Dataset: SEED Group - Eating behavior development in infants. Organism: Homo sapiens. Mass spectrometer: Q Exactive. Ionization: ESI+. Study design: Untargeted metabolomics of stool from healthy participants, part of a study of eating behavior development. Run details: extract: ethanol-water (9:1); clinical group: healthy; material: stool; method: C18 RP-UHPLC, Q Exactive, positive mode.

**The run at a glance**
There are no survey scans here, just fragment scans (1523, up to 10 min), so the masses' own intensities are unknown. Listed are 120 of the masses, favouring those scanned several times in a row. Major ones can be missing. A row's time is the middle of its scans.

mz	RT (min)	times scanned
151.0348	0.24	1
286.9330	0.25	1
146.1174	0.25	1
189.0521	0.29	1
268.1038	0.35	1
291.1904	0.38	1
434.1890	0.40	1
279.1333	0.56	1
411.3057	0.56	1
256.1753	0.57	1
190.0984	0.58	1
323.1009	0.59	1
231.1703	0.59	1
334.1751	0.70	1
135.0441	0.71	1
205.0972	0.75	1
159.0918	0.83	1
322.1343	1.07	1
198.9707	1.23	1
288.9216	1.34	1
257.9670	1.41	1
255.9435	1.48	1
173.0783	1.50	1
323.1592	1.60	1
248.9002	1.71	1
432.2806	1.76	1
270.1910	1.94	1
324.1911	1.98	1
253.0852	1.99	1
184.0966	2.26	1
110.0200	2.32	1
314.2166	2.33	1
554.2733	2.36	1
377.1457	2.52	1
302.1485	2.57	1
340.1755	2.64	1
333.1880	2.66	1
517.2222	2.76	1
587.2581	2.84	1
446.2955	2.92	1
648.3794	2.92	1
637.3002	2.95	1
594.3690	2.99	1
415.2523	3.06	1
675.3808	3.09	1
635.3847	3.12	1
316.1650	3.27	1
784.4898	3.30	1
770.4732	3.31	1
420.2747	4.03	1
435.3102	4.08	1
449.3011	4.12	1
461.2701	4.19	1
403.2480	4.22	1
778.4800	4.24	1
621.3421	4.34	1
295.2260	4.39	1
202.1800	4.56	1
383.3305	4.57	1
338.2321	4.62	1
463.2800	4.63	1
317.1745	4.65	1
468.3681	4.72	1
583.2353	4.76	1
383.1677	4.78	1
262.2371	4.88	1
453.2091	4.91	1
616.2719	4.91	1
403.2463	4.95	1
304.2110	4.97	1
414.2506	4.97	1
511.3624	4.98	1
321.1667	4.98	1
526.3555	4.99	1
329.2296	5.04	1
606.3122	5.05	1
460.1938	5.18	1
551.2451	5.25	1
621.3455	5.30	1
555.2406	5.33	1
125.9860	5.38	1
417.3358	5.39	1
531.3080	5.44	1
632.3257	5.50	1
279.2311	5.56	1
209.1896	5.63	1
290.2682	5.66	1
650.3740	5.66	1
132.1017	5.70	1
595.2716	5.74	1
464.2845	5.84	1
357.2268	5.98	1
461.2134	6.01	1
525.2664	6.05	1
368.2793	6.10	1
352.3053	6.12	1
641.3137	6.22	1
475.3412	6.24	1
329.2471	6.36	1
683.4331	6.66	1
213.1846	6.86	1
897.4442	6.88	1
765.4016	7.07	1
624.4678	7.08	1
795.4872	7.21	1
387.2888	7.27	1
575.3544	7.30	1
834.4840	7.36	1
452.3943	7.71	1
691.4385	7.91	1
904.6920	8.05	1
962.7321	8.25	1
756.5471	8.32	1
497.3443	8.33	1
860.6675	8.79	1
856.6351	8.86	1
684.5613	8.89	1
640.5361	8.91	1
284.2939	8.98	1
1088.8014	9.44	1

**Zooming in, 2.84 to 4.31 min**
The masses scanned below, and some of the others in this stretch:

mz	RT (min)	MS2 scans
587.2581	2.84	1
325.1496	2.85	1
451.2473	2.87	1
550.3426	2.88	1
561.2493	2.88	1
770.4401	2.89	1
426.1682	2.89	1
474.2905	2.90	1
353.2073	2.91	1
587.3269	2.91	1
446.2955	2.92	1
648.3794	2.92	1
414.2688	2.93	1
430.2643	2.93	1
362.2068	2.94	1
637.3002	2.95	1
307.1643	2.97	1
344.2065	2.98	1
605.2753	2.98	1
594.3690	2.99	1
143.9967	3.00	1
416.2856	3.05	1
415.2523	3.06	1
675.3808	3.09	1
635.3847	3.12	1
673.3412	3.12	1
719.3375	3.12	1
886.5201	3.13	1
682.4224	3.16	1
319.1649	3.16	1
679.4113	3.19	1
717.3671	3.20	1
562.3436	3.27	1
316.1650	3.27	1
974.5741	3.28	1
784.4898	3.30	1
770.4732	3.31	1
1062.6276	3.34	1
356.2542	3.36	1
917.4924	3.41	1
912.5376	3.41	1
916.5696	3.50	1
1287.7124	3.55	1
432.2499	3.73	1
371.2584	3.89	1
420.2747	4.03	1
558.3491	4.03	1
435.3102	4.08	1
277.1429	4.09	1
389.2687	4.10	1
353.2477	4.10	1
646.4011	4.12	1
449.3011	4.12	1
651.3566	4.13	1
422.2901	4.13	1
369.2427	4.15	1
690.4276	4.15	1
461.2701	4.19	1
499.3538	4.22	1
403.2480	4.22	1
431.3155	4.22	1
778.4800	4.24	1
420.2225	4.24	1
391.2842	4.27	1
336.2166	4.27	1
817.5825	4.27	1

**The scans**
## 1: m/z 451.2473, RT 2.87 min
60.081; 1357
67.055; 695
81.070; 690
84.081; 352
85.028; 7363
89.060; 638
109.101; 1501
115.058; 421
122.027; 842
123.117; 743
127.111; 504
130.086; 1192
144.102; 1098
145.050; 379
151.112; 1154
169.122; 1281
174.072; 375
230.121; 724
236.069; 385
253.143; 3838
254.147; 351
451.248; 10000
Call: By mass alone: 169.122 C10H17O2+, 151.112 C10H15O+, 145.050 C6H9O4+, 144.102 C7H14NO2+, 130.086 C6H12NO2+, 123.117 C9H15+, 109.101 C8H13+, 89.060 C4H9O2+, 85.028 C4H5O2+, 81.070 C6H9+, 67.055 C5H7+, 60.081 C3H10N+. Often a marker: 85.028 (the acylcarnitine marker); isomers are possible. Tentative formulas, best first: C20H39N2O7S+ 0.09. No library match.

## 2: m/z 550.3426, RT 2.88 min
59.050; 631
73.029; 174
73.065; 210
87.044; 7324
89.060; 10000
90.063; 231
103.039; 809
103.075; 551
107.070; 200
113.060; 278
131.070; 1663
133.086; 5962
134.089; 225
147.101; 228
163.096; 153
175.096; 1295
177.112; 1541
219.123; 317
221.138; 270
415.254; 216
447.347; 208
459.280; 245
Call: C23H52NO13+; most likely C23H48O13 as [M+NH4]+. No structure assigned. Confidence 0.88.
Assigned peaks:
59.050 = C3H7O+
87.044 = C4H7O2+
89.060 = C4H9O2+
103.039 = C4H7O3+
103.075 = C5H11O2+
131.070 = C6H11O3+
175.096 = C8H15O4+
177.112 = C8H17O4+

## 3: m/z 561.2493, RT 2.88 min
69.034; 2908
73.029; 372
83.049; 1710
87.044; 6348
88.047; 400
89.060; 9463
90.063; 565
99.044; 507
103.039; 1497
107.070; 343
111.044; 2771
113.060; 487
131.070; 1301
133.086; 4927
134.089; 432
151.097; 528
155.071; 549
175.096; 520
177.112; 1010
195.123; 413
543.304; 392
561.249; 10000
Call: By mass alone: 155.071 C8H11O3+, 131.070 C6H11O3+, 113.060 C6H9O2+, 111.044 C6H7O2+, 103.039 C4H7O3+, 99.044 C5H7O2+, 89.060 C4H9O2+, 87.044 C4H7O2+, 83.049 C5H7O+, 69.034 C4H5O+. Often a marker: 89.060 (polyethylene glycol unit); isomers are possible. Tentative formulas, best first: C33H37O8+ 0.09. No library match.

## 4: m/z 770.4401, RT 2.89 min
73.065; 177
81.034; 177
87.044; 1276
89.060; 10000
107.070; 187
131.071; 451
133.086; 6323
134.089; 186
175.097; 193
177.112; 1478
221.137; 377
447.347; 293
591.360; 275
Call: By mass alone: 89.060 C4H9O2+, 87.044 C4H7O2+. Often a marker: 89.060 (polyethylene glycol unit); isomers are possible. No formula scored well. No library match.

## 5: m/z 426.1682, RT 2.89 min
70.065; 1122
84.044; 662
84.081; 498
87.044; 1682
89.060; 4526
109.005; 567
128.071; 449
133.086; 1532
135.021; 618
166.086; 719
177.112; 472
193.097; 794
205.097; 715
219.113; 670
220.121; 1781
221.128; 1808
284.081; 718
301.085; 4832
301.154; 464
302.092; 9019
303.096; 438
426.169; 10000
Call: By mass alone: 89.060 C4H9O2+, 87.044 C4H7O2+, 84.081 C5H10N+, 84.044 C4H6NO+, 70.065 C4H8N+. Often a marker: 89.060 (polyethylene glycol unit); isomers are possible. Tentative formulas, best first: C19H28N3O6S+ 0.36. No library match.

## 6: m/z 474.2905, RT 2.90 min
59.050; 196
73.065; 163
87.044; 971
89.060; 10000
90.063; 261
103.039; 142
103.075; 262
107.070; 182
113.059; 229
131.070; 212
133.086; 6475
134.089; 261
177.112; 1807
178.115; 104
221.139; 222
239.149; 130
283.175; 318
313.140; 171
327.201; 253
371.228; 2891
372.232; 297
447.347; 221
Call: C20H44NO11+; most likely C20H40O11 as [M+NH4]+. No structure assigned. Confidence 0.87.
Assigned peaks:
87.044 = C4H7O2+
89.060 = C4H9O2+
177.112 = C8H17O4+
371.228 = C16H35O9+
Ranked candidates for C20H40O11 [M+NH4]+:
0.07 O=C(O)CCCOCCOCCOCCOCCOCCOCCOCCOCCO (in silico)
0.06 COC(=O)CCOCCOCCOCCOCCOCCOCCOCCOCCO
0.87 other

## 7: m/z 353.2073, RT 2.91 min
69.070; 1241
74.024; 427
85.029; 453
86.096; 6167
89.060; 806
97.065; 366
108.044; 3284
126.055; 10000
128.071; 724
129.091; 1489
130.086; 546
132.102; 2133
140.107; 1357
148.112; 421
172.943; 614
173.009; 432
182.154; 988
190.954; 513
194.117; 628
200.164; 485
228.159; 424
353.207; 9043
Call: Tentative formulas, best first: C18H29N2O5+ 0.87. Top candidate: [M+H]+ of C18H28N2O5. Under C18H29N2O5+: peaks explained: 228.159 C12H22NO3+, 200.164 C11H22NO2+, 194.117 C11H16NO2+, 182.154 C11H20NO+, 148.112 C10H14N+, 140.107 C8H14NO+, 132.102 C6H14NO2+, 130.086 C6H12NO2+, 129.091 C7H13O2+, 128.071 C6H10NO2+, 126.055 C6H8NO2+, 108.044 C6H6NO+, 86.096 C5H12N+, 85.029 C4H5O2+, 74.024 C2H4NO2+, 69.070 C5H9+. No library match.

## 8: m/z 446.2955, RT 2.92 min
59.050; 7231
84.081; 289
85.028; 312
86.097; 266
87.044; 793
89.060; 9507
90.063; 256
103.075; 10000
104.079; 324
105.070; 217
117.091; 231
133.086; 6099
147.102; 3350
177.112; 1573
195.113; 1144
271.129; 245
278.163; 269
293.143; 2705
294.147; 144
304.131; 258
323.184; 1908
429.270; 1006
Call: [M+NH4]+ of C19H40O10, probably nonaethylene glycol monomethyl ether, COCCOCCOCCOCCOCCOCCOCCOCCOCCO. Confidence 0.73.
Assigned peaks:
59.050 = C3H7O+
87.044 = C4H7O2+
89.060 = C4H9O2+
103.075 = C5H11O2+ (piece *CCOCCOC)
147.102 = C7H15O3+ (piece *CCOCCOCCOC)
177.112 = C8H17O4+
429.270 = C19H41O10+ (NH3 lost)
Ranked candidates for C19H40O10 [M+NH4]+:
0.73 nonaethylene glycol monomethyl ether, COCCOCCOCCOCCOCCOCCOCCOCCOCCO
0.27 other

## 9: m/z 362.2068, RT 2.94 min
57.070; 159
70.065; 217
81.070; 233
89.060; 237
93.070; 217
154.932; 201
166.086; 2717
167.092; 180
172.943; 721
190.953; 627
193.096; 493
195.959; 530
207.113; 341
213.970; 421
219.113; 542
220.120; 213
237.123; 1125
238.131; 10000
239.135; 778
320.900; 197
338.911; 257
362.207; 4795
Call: C19H28N3O4+; most likely C19H27N3O4 as [M+H]+. No structure assigned. This scan alone may not settle the call. Confidence 0.70.
Assigned peaks:
166.086 = C9H12NO2+
193.096 = C10H13N2O2+
219.113 = C12H15N2O2+
237.123 = C12H17N2O3+
238.131 = C12H18N2O3+•
362.207 = C19H28N3O4+ precursor
Ranked candidates for C19H27N3O4 [M+H]+:
0.27 Val-Phe-Pro, CC(C)C(N)C(=O)NC(Cc1ccccc1)C(=O)N1CCCC1C(=O)O
0.73 other

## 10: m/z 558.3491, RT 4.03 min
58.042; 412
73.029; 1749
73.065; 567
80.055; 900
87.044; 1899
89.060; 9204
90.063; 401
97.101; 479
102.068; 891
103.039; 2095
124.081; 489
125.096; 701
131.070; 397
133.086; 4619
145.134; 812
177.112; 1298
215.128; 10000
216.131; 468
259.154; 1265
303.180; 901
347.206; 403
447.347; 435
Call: C25H52NO12+; most likely C25H48O12 as [M+NH4]+. No structure assigned. Confidence 0.81.
Assigned peaks:
73.029 = C3H5O2+
73.065 = C4H9O+
87.044 = C4H7O2+
89.060 = C4H9O2+
97.101 = C7H13+
103.039 = C4H7O3+
125.096 = C8H13O+
177.112 = C8H17O4+
215.128 = C11H19O4+
259.154 = C13H23O5+
303.180 = C15H27O6+

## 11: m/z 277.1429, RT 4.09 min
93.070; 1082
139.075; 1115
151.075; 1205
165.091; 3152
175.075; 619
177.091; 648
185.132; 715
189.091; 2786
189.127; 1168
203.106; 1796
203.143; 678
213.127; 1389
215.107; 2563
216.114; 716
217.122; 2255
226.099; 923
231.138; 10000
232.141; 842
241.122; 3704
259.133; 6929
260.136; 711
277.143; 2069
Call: C16H21O4+; most likely C16H20O4 as [M+H]+. No structure assigned. Confidence 0.85.
Assigned peaks:
93.070 = C7H9+
139.075 = C8H11O2+
151.075 = C9H11O2+
165.091 = C10H13O2+
175.075 = C11H11O2+
177.091 = C11H13O2+
185.132 = C14H17+ (C2H4O4 lost)
189.091 = C12H13O2+ (C4H8O2 lost)
189.127 = C13H17O+ (C3H4O3 lost)
203.106 = C13H15O2+ (C3H6O2 lost)
203.143 = C14H19O+ (C2H2O3 lost)
213.127 = C15H17O+ (CH2O2 + H2O lost)
215.107 = C14H15O2+ (C2H6O2 lost)
217.122 = C14H17O2+ (C2H4O2 lost)
231.138 = C15H19O2+ (CH2O2 lost)
241.122 = C16H17O2+ (2 H2O lost)
259.133 = C16H19O3+ (H2O lost)
277.143 = C16H21O4+ precursor
Ranked candidates:
0.21 CC1=C(C)C(=O)C(CCC2(C)CCC(=O)O2)=C(C)C1=O as [M+H]+
0.16 CC(=CCC1=C(C)C(=O)C(C)=C(C)C1=O)CCC(=O)O as [M+H]+
0.07 Tocopheronic acid, CC1=C(C)C(=O)C(CCC(C)(O)CCC(=O)O)=C(C)C1=O as [M+H-H2O]+
0.56 other

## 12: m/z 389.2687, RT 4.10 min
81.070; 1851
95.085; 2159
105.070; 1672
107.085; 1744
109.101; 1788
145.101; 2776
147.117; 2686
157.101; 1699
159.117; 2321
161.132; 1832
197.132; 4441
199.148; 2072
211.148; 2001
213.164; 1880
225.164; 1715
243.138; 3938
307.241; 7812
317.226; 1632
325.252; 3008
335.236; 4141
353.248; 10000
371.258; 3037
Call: Ion formula C24H37O4+; adduct and structure open. Confidence 1.00. Class: Steroids and steroid derivatives.
Assigned peaks:
81.070 = C6H9+
95.085 = C7H11+
105.070 = C8H9+
107.085 = C8H11+
109.101 = C8H13+
145.101 = C11H13+
147.117 = C11H15+
157.101 = C12H13+
159.117 = C12H15+
161.132 = C12H17+
197.132 = C15H17+
199.148 = C15H19+
211.148 = C16H19+
213.164 = C16H21+
225.164 = C17H21+
243.138 = C16H19O2+
307.241 = C23H31+
317.226 = C24H29+
325.252 = C23H33O+ (CH2O2 + H2O lost)
335.236 = C24H31O+ (3 H2O lost)
353.248 = C24H33O2+ (2 H2O lost)
371.258 = C24H35O3+ (H2O lost)

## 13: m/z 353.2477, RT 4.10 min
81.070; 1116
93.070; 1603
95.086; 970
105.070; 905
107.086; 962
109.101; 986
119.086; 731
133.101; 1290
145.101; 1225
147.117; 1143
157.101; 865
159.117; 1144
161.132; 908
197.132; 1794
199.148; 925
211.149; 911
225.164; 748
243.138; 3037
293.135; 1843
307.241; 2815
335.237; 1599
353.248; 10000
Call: Ion formula C24H33O2+; adduct and structure open. Confidence 1.00. Class: Steroids and steroid derivatives.
Assigned peaks:
81.070 = C6H9+
93.070 = C7H9+
95.086 = C7H11+
105.070 = C8H9+
107.086 = C8H11+
109.101 = C8H13+
119.086 = C9H11+
145.101 = C11H13+
147.117 = C11H15+
157.101 = C12H13+
159.117 = C12H15+
161.132 = C12H17+
197.132 = C15H17+
199.148 = C15H19+
211.149 = C16H19+
225.164 = C17H21+
243.138 = C16H19O2+
307.241 = C23H31+ (CH2O2 lost)
335.237 = C24H31O+ (H2O lost)
353.248 = C24H33O2+ precursor

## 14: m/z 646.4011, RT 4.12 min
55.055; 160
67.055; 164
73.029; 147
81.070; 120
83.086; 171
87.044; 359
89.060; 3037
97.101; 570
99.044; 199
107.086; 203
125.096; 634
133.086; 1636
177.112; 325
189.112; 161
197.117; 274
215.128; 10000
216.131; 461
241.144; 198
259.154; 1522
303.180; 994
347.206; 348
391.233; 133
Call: C29H60NO14+; most likely C29H56O14 as [M+NH4]+. No structure assigned. Confidence 0.99.
Assigned peaks:
89.060 = C4H9O2+
97.101 = C7H13+
125.096 = C8H13O+
215.128 = C11H19O4+
259.154 = C13H23O5+
303.180 = C15H27O6+
Ranked candidates for C29H56O14 [M+NH4]+:
0.16 O=C(O)CCCCCCCC(=O)OCCOCCOCCOCCOCCOCCOCCOCCOCCOCCO (in silico)
0.84 other

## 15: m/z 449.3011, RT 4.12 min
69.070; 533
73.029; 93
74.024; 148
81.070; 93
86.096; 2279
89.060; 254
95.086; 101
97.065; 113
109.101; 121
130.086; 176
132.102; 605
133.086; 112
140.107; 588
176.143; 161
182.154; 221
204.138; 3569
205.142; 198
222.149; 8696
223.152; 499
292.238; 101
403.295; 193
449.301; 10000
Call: Ion formula probably C25H41N2O5+. Confidence 0.51.
Assigned peaks:
69.070 = C5H9+
86.096 = C5H12N+
132.102 = C6H14NO2+
140.107 = C8H14NO+
204.138 = C13H18NO+
222.149 = C13H20NO2+
449.301 = C25H41N2O5+ precursor

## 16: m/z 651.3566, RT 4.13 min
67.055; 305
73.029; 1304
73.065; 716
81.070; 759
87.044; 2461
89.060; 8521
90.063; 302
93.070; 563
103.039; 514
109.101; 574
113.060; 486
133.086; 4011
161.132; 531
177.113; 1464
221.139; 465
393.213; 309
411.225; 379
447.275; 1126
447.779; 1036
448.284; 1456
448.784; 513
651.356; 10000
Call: Elutes with scan 14, and together they fit one molecule, C29H56O14, as [M+NH4]+ there and [M+Na]+ here. That would make the ion C29H56NaO14+.
Assigned peaks:
73.029 = C3H5O2+
73.065 = C4H9O+
81.070 = C6H9+
87.044 = C4H7O2+
89.060 = C4H9O2+
93.070 = C7H9+
103.039 = C4H7O3+
109.101 = C8H13+
113.060 = C6H9O2+
161.132 = C12H17+
177.113 = C8H17O4+
221.139 = C10H21O5+
447.275 = C26H39O6+
448.284 = C26H40O6+•
651.356 = C29H56NaO14+ precursor

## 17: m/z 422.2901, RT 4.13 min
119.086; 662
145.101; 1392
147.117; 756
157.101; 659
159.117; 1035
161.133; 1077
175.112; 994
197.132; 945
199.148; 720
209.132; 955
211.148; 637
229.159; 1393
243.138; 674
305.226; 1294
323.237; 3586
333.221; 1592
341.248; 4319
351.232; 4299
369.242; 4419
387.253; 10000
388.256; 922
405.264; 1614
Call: Tentatively 3a-7,12-diketo-cholanic-acid, CC(CCC(=O)O)C1CCC2C3C(=O)CC4CC(O)CCC4(C)C3CC(=O)C12C or a related isomer (C24H36O5, [M+NH4]+). Confidence 0.64. Class: Steroids and steroid derivatives.
Assigned peaks:
119.086 = C9H11+
145.101 = C11H13+
147.117 = C11H15+
157.101 = C12H13+
159.117 = C12H15+
161.133 = C12H17+
175.112 = C12H15O+
197.132 = C15H17+
199.148 = C15H19+
209.132 = C16H17+
211.148 = C16H19+
229.159 = C16H21O+
305.226 = C23H29+
323.237 = C23H31O+
333.221 = C24H29O+
341.248 = C23H33O2+
351.232 = C24H31O2+
369.242 = C24H33O3+ (2 H2O + NH3 lost)
387.253 = C24H35O4+ (H2O + NH3 lost)
405.264 = C24H37O5+ (NH3 lost)
Ranked candidates for C24H36O5 [M+NH4]+:
0.34 3a-7,12-diketo-cholanic-acid, CC(CCC(=O)O)C1CCC2C3C(=O)CC4CC(O)CCC4(C)C3CC(=O)C12C
0.05 3alpha-Hydroxy-1,7-dioxo-5beta-cholan-24-oic Acid, CC(CCC(=O)O)C1CCC2C3C(=O)CC4CC(O)CC(=O)C4(C)C3CCC12C
0.03 CC(CCC(=O)O)C1CCC2C3CC(=O)C4CC(=O)CCC4(C)C3CC(O)C12C
0.58 other

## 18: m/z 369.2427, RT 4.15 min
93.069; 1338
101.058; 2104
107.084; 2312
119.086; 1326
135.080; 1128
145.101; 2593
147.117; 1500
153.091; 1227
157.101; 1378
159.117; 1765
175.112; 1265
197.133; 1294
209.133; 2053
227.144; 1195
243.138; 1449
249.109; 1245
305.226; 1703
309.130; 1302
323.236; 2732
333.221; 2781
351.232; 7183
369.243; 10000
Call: Comes out with scan 17, and the two masses fit one molecule, C24H36O5, as [M+NH4]+ there and [M+H-2H2O]+ here. The ion is then C24H33O3+.
Assigned peaks:
119.086 = C9H11+
145.101 = C11H13+
147.117 = C11H15+
157.101 = C12H13+
159.117 = C12H15+
197.133 = C15H17+
209.133 = C16H17+
227.144 = C16H19O+
243.138 = C16H19O2+
305.226 = C23H29+ (CH2O2 + H2O lost)
323.236 = C23H31O+ (CH2O2 lost)
333.221 = C24H29O+ (2 H2O lost)
351.232 = C24H31O2+ (H2O lost)
369.243 = C24H33O3+ precursor

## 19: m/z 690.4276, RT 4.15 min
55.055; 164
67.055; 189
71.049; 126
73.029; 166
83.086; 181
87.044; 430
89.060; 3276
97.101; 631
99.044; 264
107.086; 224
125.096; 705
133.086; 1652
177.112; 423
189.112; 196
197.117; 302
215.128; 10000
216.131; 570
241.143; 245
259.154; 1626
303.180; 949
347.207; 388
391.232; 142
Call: C31H64NO15+; most likely C31H60O15 as [M+NH4]+. No structure assigned. Confidence 0.97.
Assigned peaks:
87.044 = C4H7O2+
89.060 = C4H9O2+
97.101 = C7H13+
125.096 = C8H13O+
177.112 = C8H17O4+
215.128 = C11H19O4+
259.154 = C13H23O5+
303.180 = C15H27O6+
Ranked candidates for C31H60O15 [M+NH4]+:
0.20 O=C(O)CCCCCCCC(=O)OCCOCCOCCOCCOCCOCCOCCOCCOCCOCCOCCO (in silico)
0.80 other

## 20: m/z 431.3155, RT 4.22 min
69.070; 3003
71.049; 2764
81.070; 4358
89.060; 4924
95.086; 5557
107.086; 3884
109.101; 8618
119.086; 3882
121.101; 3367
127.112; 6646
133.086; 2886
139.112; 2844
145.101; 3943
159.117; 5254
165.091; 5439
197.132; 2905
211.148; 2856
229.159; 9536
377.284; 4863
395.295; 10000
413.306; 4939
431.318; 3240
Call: Ion formula C27H43O4+; adduct and structure open. Confidence 1.00.
Assigned peaks:
69.070 = C5H9+
71.049 = C4H7O+
81.070 = C6H9+
95.086 = C7H11+
107.086 = C8H11+
109.101 = C8H13+
119.086 = C9H11+
121.101 = C9H13+
127.112 = C8H15O+
139.112 = C9H15O+
145.101 = C11H13+
159.117 = C12H15+
165.091 = C10H13O2+
197.132 = C15H17+
211.148 = C16H19+
229.159 = C16H21O+
377.284 = C27H37O+ (3 H2O lost)
395.295 = C27H39O2+ (2 H2O lost)
413.306 = C27H41O3+ (H2O lost)
431.318 = C27H43O4+ precursor

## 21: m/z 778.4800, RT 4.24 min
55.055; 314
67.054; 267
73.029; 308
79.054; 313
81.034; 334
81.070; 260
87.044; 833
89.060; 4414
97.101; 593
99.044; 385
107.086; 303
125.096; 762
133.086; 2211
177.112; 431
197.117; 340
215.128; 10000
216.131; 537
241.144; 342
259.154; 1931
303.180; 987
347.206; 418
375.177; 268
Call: C35H72NO17+; most likely C35H68O17 as [M+NH4]+. No structure assigned. Confidence 0.97.
Assigned peaks:
87.044 = C4H7O2+
89.060 = C4H9O2+
97.101 = C7H13+
125.096 = C8H13O+
177.112 = C8H17O4+
215.128 = C11H19O4+
259.154 = C13H23O5+
303.180 = C15H27O6+
347.206 = C17H31O7+
Ranked candidates for C35H68O17 [M+NH4]+:
0.22 O=C(O)CCCCCCCC(=O)OCCOCCOCCOCCOCCOCCOCCOCCOCCOCCOCCOCCOCCO (in silico)
0.78 other

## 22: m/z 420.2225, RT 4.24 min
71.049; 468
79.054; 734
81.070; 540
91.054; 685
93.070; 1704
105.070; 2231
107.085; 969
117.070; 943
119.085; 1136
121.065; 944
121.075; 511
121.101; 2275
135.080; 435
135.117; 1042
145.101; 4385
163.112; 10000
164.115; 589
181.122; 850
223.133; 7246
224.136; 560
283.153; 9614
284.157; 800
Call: C19H34NO9+; most likely C19H30O9 as [M+NH4]+. No structure assigned. Confidence 0.99.
Assigned peaks:
71.049 = C4H7O+
79.054 = C6H7+
81.070 = C6H9+
91.054 = C7H7+
93.070 = C7H9+
105.070 = C8H9+
107.085 = C8H11+
117.070 = C9H9+
119.085 = C9H11+
121.065 = C8H9O+
121.101 = C9H13+
135.080 = C9H11O+
135.117 = C10H15+
145.101 = C11H13+
163.112 = C11H15O+
181.122 = C11H17O2+
223.133 = C13H19O3+
283.153 = C15H23O5+
Ranked candidates for C19H30O9 [M+NH4]+:
0.07 CC(=O)OCC(OC(C)=O)C(OC(C)=O)C1OC(C)(C)CC(OC(C)=O)C1C
0.03 CCC(OC(C)=O)C(C)C1OC(OC(C)=O)(C(=O)OC)CC(OC(C)=O)C1C
0.90 other

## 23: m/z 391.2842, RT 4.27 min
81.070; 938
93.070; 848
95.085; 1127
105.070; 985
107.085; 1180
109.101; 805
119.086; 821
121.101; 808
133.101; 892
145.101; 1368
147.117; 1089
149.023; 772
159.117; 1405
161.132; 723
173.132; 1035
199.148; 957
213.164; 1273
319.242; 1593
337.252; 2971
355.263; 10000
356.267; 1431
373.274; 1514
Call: cholic acid, C24H40O5, [M+H-H2O]+, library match (level 2). SMILES CC12CCC(O)CC1CC(O)C1C2CC(O)C2(C)C(C(C)CCC(=O)O)CCC12 The isomer 3a,4b,7a-trihydroxy-5b-cholanoic acid (CC(CCC(=O)O)C1CCC2C3C(O)CC4C(O)C(O)CCC4(C)C3CCC12C) fits about as well.
Assigned peaks:
95.085 = C7H11+
105.070 = C8H9+
107.085 = C8H11+
109.101 = C8H13+
119.086 = C9H11+
121.101 = C9H13+
145.101 = C11H13+
147.117 = C11H15+
159.117 = C12H15+
161.132 = C12H17+
173.132 = C13H17+
199.148 = C15H19+
213.164 = C16H21+
319.242 = C24H31+
337.252 = C24H33O+ (3 H2O lost)
355.263 = C24H35O2+ (2 H2O lost)
373.274 = C24H37O3+ (H2O lost)

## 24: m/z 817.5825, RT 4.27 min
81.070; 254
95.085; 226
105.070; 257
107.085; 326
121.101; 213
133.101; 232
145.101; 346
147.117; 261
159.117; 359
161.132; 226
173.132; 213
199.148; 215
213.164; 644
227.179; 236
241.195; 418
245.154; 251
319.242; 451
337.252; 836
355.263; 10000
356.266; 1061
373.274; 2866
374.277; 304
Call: Appears at about the same time as scan 23, and together they fit one molecule, C24H40O5, as [M+H-H2O]+ there and [2M+H]+ here. That would make the ion C48H81O10+.
Assigned peaks:
213.164 = C16H21+
241.195 = C18H25+
319.242 = C24H31+
337.252 = C24H33O+
355.263 = C24H35O2+
373.274 = C24H37O3+

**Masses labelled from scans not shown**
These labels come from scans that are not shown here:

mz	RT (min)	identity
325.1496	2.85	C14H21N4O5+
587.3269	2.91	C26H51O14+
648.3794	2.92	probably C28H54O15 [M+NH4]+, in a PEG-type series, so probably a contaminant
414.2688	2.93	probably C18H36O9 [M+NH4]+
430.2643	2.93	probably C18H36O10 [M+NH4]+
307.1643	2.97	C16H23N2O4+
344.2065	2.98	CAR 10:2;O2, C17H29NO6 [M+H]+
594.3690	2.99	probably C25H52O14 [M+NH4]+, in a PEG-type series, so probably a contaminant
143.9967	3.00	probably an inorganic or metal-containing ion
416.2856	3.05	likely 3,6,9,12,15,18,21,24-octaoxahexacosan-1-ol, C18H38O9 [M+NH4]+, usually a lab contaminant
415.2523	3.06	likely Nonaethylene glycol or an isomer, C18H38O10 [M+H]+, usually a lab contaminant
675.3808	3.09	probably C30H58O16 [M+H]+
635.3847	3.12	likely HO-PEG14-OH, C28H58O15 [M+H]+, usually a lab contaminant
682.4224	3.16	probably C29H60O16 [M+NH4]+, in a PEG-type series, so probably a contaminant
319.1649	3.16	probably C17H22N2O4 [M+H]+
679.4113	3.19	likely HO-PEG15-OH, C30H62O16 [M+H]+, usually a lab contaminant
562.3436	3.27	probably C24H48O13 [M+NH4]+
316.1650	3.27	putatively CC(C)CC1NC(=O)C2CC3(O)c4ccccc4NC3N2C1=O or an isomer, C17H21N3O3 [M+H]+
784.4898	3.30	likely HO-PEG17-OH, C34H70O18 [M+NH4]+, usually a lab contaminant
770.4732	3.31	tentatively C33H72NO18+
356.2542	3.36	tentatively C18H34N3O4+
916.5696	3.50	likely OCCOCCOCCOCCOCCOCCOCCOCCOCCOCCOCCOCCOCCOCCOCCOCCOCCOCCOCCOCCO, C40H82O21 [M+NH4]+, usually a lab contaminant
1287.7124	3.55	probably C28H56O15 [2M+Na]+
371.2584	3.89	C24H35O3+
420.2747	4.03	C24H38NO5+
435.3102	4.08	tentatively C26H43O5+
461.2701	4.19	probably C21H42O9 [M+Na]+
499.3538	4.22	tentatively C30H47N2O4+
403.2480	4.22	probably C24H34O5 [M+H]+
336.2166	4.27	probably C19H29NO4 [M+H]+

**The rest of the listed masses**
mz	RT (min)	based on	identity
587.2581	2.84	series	probably a PEG-type polymer or detergent, one of a series with steps of C2H4O
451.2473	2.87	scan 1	unknown
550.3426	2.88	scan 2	probably C23H48O13 [M+NH4]+, in a PEG-type series, so probably a contaminant
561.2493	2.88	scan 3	unknown
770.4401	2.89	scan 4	unknown
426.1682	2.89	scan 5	unknown
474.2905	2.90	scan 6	probably C20H40O11 [M+NH4]+
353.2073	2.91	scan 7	unknown
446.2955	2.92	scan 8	likely nonaethylene glycol monomethyl ether, C19H40O10 [M+NH4]+, usually a lab contaminant
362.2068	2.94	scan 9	probably C19H27N3O4 [M+H]+
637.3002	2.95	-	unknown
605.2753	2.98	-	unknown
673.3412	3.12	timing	probably [M+K]+ of the molecule that gives 635.3847 (likely HO-PEG14-OH), usually a lab contaminant
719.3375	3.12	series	probably a PEG-type polymer or detergent, one of a series with steps of C2H4O
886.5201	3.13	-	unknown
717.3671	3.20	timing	probably [M+K]+ of the molecule that gives 679.4113 (likely HO-PEG15-OH), usually a lab contaminant
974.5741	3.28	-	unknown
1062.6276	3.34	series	probably a PEG-type polymer or detergent, one of a series with steps of C2H4O
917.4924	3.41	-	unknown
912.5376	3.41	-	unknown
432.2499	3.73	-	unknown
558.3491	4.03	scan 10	probably C25H48O12 [M+NH4]+, in a PEG-type series, so probably a contaminant
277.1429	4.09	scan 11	probably C16H20O4 [M+H]+
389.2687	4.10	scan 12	C24H37O4+
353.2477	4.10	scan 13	C24H33O2+
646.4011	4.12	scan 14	probably C29H56O14 [M+NH4]+, in a PEG-type series, so probably a contaminant
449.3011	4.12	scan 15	tentatively C25H41N2O5+
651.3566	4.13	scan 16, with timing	probably [M+Na]+ of the molecule that gives 646.4011 (C29H56O14), in a PEG-type series, so probably a contaminant
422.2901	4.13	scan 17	tentatively 3a-7,12-diketo-cholanic-acid or an isomer, C24H36O5 [M+NH4]+
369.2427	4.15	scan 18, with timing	probably [M+H-2H2O]+ of the molecule that gives 422.2901 (tentatively 3a-7,12-diketo-cholanic-acid or an isomer)
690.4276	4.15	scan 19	probably C31H60O15 [M+NH4]+, in a PEG-type series, so probably a contaminant
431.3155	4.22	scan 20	C27H43O4+
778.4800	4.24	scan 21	probably C35H68O17 [M+NH4]+, in a PEG-type series, so probably a contaminant
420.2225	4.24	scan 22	probably C19H30O9 [M+NH4]+
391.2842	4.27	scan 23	putatively cholic acid or an isomer, C24H40O5 [M+H-H2O]+
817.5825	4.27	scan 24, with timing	probably [2M+H]+ of the molecule that gives 391.2842 (putatively cholic acid or an isomer)

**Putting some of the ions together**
- At 3.12 min, 2 masses probably come from one molecule, likely HO-PEG14-OH (C28H58O15), usually a lab contaminant: 635.3847 [M+H]+ and 673.3412 [M+K]+.
- At 3.19 min, 2 masses probably come from one molecule, likely HO-PEG15-OH (C30H62O16), usually a lab contaminant: 679.4113 [M+H]+ and 717.3671 [M+K]+.
- At 4.12 min, 2 masses probably come from one molecule, C29H56O14, in a PEG-type series, so probably a contaminant: 646.4011 [M+NH4]+ and 651.3566 [M+Na]+.
- At 4.13 min, 2 masses probably come from one molecule, tentatively 3a-7,12-diketo-cholanic-acid or an isomer (C24H36O5): 422.2901 [M+NH4]+ and 369.2427 [M+H-2H2O]+.
- At 4.27 min, 2 masses probably come from one molecule, putatively cholic acid or an isomer (C24H40O5): 391.2842 [M+H-H2O]+ and 817.5825 [2M+H]+.